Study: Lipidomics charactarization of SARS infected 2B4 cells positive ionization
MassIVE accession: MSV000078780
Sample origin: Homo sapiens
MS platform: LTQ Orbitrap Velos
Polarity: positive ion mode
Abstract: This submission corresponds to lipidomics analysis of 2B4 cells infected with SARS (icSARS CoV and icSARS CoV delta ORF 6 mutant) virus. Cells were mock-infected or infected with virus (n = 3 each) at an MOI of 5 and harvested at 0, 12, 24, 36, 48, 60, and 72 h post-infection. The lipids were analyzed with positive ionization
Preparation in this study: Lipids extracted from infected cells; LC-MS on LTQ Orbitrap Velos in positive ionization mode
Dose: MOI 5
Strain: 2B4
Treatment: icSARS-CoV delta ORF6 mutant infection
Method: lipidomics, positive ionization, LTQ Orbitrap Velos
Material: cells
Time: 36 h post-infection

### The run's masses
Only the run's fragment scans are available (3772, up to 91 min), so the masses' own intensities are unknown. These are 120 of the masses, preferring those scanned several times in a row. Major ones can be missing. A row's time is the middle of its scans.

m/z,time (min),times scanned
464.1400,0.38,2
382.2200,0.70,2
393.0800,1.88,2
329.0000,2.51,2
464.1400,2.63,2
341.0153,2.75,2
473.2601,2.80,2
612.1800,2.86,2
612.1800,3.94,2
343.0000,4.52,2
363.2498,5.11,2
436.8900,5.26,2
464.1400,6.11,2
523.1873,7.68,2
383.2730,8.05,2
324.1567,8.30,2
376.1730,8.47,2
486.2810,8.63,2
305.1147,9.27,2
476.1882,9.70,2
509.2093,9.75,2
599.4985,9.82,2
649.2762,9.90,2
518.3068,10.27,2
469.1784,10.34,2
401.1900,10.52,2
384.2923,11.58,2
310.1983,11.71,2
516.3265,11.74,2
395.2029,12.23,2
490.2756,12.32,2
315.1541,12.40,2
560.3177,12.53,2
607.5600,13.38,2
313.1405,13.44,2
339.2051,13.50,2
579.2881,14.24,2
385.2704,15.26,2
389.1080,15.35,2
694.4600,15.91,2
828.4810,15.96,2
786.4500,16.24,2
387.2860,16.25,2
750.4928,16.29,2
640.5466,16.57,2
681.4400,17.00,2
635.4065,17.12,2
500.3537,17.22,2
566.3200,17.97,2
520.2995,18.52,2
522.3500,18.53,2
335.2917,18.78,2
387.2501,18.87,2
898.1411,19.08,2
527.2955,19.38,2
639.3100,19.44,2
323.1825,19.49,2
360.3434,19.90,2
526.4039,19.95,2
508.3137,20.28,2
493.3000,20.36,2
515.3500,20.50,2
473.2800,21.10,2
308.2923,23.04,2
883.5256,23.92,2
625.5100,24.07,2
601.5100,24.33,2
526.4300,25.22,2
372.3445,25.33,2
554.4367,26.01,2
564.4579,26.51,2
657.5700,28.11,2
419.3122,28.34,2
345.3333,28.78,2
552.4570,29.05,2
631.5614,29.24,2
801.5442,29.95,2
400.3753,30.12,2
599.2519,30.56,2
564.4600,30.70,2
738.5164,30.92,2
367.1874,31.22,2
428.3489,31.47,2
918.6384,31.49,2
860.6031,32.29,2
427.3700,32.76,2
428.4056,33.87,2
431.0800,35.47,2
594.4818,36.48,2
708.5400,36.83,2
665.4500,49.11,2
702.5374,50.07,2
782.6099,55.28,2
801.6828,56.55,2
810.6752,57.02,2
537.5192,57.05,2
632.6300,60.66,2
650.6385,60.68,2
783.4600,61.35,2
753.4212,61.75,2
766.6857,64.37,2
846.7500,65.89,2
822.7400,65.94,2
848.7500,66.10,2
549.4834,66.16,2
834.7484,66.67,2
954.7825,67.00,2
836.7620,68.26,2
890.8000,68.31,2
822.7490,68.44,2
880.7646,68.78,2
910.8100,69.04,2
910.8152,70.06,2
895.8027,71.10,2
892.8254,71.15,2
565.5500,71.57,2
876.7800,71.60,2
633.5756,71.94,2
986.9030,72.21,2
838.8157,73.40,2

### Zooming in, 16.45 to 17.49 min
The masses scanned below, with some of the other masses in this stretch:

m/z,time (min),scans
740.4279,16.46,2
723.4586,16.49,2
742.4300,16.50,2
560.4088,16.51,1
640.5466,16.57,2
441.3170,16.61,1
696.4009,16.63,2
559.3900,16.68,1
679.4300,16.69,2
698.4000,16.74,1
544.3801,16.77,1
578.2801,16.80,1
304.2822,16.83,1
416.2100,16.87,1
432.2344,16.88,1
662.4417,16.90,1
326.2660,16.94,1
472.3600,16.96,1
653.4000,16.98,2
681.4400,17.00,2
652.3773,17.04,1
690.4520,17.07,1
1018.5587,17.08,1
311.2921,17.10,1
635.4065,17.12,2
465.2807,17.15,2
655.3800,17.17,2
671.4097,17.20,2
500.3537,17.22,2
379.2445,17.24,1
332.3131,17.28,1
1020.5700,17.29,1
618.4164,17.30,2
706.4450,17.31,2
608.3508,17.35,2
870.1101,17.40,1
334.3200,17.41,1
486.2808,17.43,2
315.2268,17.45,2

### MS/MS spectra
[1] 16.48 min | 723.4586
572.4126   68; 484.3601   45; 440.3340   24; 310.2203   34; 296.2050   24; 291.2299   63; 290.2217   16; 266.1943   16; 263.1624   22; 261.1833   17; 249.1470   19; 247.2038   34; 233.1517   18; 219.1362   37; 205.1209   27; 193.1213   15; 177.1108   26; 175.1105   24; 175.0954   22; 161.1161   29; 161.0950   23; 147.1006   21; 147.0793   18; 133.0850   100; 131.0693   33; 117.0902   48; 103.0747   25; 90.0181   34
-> Candidate ion formulas, none certain: C35H67N2O13+ 0.18. Low-mass fragments fit 161.1161 C8H17O3+, 147.1006 C7H15O3+, 133.0850 C6H13O3+, 131.0693 C6H11O3+, 117.0902 C6H13O2+, 103.0747 C5H11O2+. Commonly read as 133.0850 (polyethylene glycol unit), though other structures fit.

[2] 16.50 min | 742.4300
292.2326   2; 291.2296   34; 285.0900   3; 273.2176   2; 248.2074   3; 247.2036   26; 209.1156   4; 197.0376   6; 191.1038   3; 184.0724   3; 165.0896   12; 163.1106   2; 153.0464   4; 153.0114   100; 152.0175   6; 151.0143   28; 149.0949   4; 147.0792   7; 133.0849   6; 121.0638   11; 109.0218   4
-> Low-mass fragments fit 133.0849 C6H13O3+, 121.0638 C8H9O+.

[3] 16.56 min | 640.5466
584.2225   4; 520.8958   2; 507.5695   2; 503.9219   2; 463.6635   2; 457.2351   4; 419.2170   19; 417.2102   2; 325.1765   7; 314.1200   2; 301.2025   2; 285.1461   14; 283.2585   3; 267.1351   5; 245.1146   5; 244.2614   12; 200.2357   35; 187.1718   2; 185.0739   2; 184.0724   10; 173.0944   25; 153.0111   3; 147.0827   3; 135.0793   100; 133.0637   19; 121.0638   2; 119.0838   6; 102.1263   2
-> Candidate ion formulas, none certain: C38H74NO6+ 0.81. Assuming C38H74NO6+: assigned product ions: 245.1146 C15H17O3+, 244.2614 C15H34NO+, 200.2357 C13H30N+, 173.0944 C12H13O+, 135.0793 C9H11O+, 133.0637 C9H9O+, 119.0838 C9H11+.

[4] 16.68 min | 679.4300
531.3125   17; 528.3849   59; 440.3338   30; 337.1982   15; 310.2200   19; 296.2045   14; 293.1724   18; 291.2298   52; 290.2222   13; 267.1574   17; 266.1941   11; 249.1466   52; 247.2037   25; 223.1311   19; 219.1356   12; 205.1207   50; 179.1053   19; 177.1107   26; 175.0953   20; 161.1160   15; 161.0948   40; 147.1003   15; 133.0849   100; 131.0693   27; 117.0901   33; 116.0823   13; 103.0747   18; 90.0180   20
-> Best ion formula, uncertain: C33H63N2O12+.
Assigned peaks:
- 90.0180 C2H4NO3+
- 103.0747 C5H11O2+
- 117.0901 C6H13O2+
- 131.0693 C6H11O3+
- 133.0849 C6H13O3+
- 147.1003 C7H15O3+
- 161.0948 C11H13O+
- 161.1160 C8H17O3+
- 175.0953 C8H15O4+
- 177.1107 C8H17O4+
- 179.1053 C11H15O2+
- 205.1207 C13H17O2+
- 219.1356 C14H19O2+
- 223.1311 C13H19O3+
- 247.2037 C17H27O+
- 249.1466 C15H21O3+
- 266.1941 C12H28NO5+
- 267.1574 C15H23O4+
- 290.2222 C19H30O2+•
- 291.2298 C19H31O2+
- 293.1724 C17H25O4+
- 296.2045 C13H30NO6+
- 310.2200 C14H32NO6+
- 337.1982 C19H29O5+
- 440.3338 C25H46NO5+
- 528.3849 C29H54NO7+
- 531.3125 C27H47O10+

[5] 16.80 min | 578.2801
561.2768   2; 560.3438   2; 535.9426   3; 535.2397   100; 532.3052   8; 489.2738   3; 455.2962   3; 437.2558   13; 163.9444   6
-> Best ion formula, uncertain: C28H46NNaO8P+.
Assigned peaks:
- 535.2397 C26H41NaO8P+ (C2H5N lost)

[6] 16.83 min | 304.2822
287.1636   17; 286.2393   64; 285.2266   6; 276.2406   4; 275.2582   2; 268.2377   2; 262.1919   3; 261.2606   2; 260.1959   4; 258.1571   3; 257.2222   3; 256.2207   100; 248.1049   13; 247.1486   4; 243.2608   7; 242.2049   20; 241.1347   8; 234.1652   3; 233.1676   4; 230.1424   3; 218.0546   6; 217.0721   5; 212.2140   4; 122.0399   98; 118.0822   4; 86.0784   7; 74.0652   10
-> Ion formula C17H38NO3+; adduct and structure open. A better scan would help confirm this.

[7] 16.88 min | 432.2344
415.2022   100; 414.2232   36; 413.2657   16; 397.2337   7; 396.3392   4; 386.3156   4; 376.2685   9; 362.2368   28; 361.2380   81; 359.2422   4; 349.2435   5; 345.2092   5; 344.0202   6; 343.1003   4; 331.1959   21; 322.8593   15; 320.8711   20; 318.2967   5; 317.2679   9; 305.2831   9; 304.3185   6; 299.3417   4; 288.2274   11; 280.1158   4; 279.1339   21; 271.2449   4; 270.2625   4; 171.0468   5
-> Best ion formula, uncertain: C24H34NO6+. A better scan would help confirm this.

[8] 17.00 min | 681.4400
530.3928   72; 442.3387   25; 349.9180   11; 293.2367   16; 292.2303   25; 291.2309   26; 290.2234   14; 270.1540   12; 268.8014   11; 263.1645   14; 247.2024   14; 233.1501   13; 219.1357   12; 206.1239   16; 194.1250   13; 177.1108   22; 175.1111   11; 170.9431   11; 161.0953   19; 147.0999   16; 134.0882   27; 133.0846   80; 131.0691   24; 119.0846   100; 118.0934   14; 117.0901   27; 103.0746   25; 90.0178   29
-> Low-mass fragments fit 133.0846 C6H13O3+, 131.0691 C6H11O3+, 119.0846 C9H11+, 117.0901 C6H13O2+, 103.0746 C5H11O2+. Commonly read as 133.0846 (polyethylene glycol unit), though other structures fit.

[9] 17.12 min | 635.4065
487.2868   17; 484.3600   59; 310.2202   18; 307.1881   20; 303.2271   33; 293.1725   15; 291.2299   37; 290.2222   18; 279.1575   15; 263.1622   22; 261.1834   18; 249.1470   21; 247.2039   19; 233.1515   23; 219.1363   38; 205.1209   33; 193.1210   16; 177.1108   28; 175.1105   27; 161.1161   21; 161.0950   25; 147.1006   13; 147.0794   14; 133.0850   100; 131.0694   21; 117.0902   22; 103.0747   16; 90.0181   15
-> Candidate ion formulas, none certain: C31H59N2O11+ 0.28. Low-mass fragments fit 161.1161 C8H17O3+, 147.1006 C7H15O3+, 133.0850 C6H13O3+, 131.0694 C6H11O3+, 117.0902 C6H13O2+, 103.0747 C5H11O2+. Commonly read as 133.0850 (polyethylene glycol unit), though other structures fit.

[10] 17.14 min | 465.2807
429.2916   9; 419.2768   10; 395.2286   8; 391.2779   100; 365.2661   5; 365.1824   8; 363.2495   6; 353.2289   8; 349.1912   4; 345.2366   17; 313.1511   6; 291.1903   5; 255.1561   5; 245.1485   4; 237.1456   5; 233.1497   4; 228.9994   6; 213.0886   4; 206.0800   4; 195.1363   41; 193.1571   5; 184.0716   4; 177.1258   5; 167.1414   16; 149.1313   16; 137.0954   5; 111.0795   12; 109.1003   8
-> Mass differences fit CH2O2 to 419.2768. Low-mass fragments fit 167.1414 C11H19O+, 149.1313 C11H17+, 111.0795 C7H11O+, 109.1003 C8H13+.

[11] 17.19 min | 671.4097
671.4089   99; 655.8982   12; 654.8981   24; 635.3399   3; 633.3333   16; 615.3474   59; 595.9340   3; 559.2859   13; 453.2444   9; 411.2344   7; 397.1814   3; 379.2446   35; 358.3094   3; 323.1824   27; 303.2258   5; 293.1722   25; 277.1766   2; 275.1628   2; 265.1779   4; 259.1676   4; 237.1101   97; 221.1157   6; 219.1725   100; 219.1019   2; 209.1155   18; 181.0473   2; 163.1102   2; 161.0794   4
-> Best ion formula, uncertain: C39H59O9+.
Assigned peaks:
- 161.0794 C7H13O4+
- 209.1155 C12H17O3+
- 219.1725 C15H23O+
- 221.1157 C13H17O3+
- 237.1101 C13H17O4+
- 259.1676 C17H23O2+
- 293.1722 C17H25O4+
- 323.1824 C18H27O5+
- 379.2446 C22H35O5+
- 411.2344 C22H35O7+
- 453.2444 C24H37O8+
- 559.2859 C31H43O9+
- 615.3474 C35H51O9+ (C4H8 lost)
- 671.4089 C39H59O9+ precursor
Chance of each structure for C39H58O9 [M+H]+:
- CC(C)(C)c1cc(CCC(=O)OCC(CO)(CO)COC(=O)C(=O)Cc2cc(C(C)(C)C)c(O)c(C(C)(C)C)c2)cc(C(C)(C)C)c1O (in silico) 13%
- something else 87%

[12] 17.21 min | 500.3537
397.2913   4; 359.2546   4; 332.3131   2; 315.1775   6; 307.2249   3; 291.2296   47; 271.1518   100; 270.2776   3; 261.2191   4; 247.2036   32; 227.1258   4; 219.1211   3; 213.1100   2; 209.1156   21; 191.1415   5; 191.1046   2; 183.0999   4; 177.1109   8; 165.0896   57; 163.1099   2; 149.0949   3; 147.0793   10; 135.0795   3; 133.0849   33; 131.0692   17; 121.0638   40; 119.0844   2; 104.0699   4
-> [M+NH4]+ of C27H46O7; a weak lead is CCCCCCCCCc1ccc(OCCOCCOCCOCCOCCC(=O)OC)cc1 or something close to it.
Assigned peaks:
- 121.0638 C8H9O+
- 131.0692 C6H11O3+
- 147.0793 C10H11O+
- 165.0896 C10H13O2+
- 183.0999 C10H15O3+
- 191.1415 C13H19O+
- 209.1156 C12H17O3+
- 227.1258 C12H19O4+
- 247.2036 C17H27O+
- 271.1518 C14H23O5+
- 291.2296 C19H31O2+
- 315.1775 C16H27O6+
Chance of each structure for C27H46O7 [M+NH4]+:
- CCCCCCCCCc1ccc(OCCOCCOCCOCCOCCC(=O)OC)cc1 41%
- CCCCCCCCCc1ccc(OCCOCCOCCOCCOCCCC(=O)O)cc1 4%
- something else 55%

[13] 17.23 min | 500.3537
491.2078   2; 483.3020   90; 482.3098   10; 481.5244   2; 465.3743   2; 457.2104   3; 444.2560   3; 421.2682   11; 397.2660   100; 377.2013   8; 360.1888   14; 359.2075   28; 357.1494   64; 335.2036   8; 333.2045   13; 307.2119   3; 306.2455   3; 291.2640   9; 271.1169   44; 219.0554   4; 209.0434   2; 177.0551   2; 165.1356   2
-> Ion formula C27H50NO7+; adduct and structure open. A better scan would help confirm this. Some main peaks are unassigned, so the spectrum may be mixed.

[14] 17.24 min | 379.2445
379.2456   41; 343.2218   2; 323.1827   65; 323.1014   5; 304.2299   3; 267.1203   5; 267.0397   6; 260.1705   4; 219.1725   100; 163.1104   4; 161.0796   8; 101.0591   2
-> Best ion formula, uncertain: C22H35O5+.
Assigned peaks:
- 161.0796 C7H13O4+
- 163.1104 C11H15O+
- 219.1725 C15H23O+
- 267.1203 C14H19O5+
- 323.1827 C18H27O5+ (C4H8 lost)
- 379.2456 C22H35O5+ precursor

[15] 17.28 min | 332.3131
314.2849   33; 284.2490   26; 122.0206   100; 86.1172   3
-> Best ion formula, uncertain: C19H42NO3+. A better scan would help confirm this. Some main peaks are unassigned, so the spectrum may be mixed.

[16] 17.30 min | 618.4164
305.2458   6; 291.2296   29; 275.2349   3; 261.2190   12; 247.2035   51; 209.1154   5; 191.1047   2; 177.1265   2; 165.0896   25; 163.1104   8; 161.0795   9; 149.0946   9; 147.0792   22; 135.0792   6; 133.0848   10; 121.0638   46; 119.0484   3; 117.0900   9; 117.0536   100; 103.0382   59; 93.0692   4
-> [M+NH4]+ of C32H56O10; a weak lead is CCCCCCCCCc1ccc(OCCOCCOCCOCCOCCOCCOCCOCC(=O)OC)cc1 or something close to it.
Assigned peaks:
- 103.0382 C4H7O3+
- 117.0536 C5H9O3+
- 117.0900 C6H13O2+
- 121.0638 C8H9O+
- 133.0848 C6H13O3+
- 135.0792 C9H11O+
- 147.0792 C10H11O+
- 149.0946 C10H13O+
- 161.0795 C7H13O4+
- 163.1104 C11H15O+
- 165.0896 C10H13O2+
- 209.1154 C12H17O3+
- 247.2035 C17H27O+
- 261.2190 C18H29O+
- 291.2296 C19H31O2+
- 305.2458 C20H33O2+
Chance of each structure for C32H56O10 [M+NH4]+:
- CCCCCCCCCc1ccc(OCCOCCOCCOCCOCCOCCOCCOCC(=O)OC)cc1 35%
- CCCCCCCCCc1ccc(OCCOCCOCCOCCOCCOCCOCCOCCC(=O)O)cc1 7%
- something else 58%

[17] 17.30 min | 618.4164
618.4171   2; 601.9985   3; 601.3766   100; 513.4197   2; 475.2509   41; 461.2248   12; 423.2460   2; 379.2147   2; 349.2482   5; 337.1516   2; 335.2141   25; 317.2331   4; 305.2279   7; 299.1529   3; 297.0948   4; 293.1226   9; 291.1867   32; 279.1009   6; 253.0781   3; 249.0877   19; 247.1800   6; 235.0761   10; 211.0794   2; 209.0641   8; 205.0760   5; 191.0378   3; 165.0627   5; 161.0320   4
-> Ion formula C32H60NO10+; adduct and structure open. A better scan would help confirm this.

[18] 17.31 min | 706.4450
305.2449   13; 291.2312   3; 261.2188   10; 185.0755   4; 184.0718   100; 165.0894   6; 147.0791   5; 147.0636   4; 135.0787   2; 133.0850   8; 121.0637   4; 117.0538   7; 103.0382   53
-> Low-mass fragments fit 133.0850 C6H13O3+, 117.0538 C5H9O3+, 103.0382 C4H7O3+.

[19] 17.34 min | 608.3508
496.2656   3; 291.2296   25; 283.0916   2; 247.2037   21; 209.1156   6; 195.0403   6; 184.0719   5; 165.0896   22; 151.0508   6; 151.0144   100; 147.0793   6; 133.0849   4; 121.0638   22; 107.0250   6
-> Candidate ion formulas, none certain: C29H55NO10P+ 0.83. The first would be C29H54NO10P as [M+H]+. Assuming C29H55NO10P+: fragments: 291.2296 C19H31O2+, 247.2037 C17H27O+, 209.1156 C12H17O3+, 195.0403 C6H12O5P+, 184.0719 C5H15NO4P+, 165.0896 C10H13O2+, 151.0508 C5H12O3P+, 151.0144 C4H8O4P+, 147.0793 C10H11O+, 121.0638 C8H9O+.

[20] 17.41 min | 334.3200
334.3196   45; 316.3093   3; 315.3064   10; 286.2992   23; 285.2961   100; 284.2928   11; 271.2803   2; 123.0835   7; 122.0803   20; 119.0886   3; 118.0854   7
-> Low-mass fragments fit 122.0803 C4H12NO3+, 118.0854 C5H12NO2+.

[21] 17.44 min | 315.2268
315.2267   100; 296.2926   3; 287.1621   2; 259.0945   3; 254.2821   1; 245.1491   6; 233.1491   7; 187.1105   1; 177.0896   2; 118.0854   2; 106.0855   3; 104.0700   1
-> Best ion formula, uncertain: C19H32NaO2+.

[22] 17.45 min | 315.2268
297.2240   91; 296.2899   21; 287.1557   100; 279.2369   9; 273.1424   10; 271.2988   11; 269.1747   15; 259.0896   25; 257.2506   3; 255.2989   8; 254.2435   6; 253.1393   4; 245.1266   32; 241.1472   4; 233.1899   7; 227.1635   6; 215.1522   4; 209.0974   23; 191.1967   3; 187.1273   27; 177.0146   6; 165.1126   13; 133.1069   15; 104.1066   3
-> Best ion formula, uncertain: C19H32NaO2+. A better scan would help confirm this.

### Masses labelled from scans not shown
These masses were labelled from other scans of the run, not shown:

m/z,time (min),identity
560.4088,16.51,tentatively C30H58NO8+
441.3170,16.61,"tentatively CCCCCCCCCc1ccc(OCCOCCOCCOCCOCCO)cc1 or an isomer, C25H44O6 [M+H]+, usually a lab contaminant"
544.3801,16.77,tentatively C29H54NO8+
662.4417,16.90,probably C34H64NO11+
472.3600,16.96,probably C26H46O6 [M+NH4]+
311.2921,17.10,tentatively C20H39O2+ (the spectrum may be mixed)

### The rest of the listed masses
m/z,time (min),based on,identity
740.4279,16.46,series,"likely a PEG-type polymer or detergent, one of a series 44.026 Da apart in neutral mass"
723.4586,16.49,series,"likely a PEG-type polymer or detergent, one of a series 44.026 Da apart in neutral mass"
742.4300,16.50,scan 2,not assigned
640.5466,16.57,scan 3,not assigned
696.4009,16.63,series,"likely a PEG-type polymer or detergent, one of a series 44.026 Da apart in neutral mass"
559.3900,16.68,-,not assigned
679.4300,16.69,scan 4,tentatively C33H63N2O12+
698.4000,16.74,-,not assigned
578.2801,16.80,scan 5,tentatively C28H46NNaO8P+
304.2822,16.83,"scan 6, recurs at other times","probably C17H38NO3+ (perhaps background, or a peak's tail)"
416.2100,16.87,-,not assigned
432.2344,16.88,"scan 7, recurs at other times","tentatively C24H34NO6+ (perhaps background, or a peak's tail)"
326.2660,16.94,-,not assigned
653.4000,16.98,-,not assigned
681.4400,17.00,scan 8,not assigned
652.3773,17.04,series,"likely a PEG-type polymer or detergent, one of a series 44.026 Da apart in neutral mass"
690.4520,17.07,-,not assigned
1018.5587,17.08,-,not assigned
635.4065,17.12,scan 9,not assigned
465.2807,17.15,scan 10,not assigned
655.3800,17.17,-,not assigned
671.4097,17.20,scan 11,tentatively C39H59O9+
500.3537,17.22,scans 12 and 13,"tentatively CCCCCCCCCc1ccc(OCCOCCOCCOCCOCCC(=O)OC)cc1 or an isomer, C27H46O7 [M+NH4]+, usually a lab contaminant"
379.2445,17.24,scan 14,tentatively C22H35O5+
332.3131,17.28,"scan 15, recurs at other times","tentatively C19H42NO3+ (the spectrum may be mixed) (perhaps background, or a peak's tail)"
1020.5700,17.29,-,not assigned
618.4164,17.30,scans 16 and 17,"tentatively CCCCCCCCCc1ccc(OCCOCCOCCOCCOCCOCCOCCOCC(=O)OC)cc1 or an isomer, C32H56O10 [M+NH4]+, usually a lab contaminant"
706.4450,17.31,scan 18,not assigned
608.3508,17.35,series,"likely a PEG-type polymer or detergent, one of a series 44.026 Da apart in neutral mass"
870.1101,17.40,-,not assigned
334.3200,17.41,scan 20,not assigned
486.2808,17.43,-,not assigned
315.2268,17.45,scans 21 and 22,tentatively C19H32NaO2+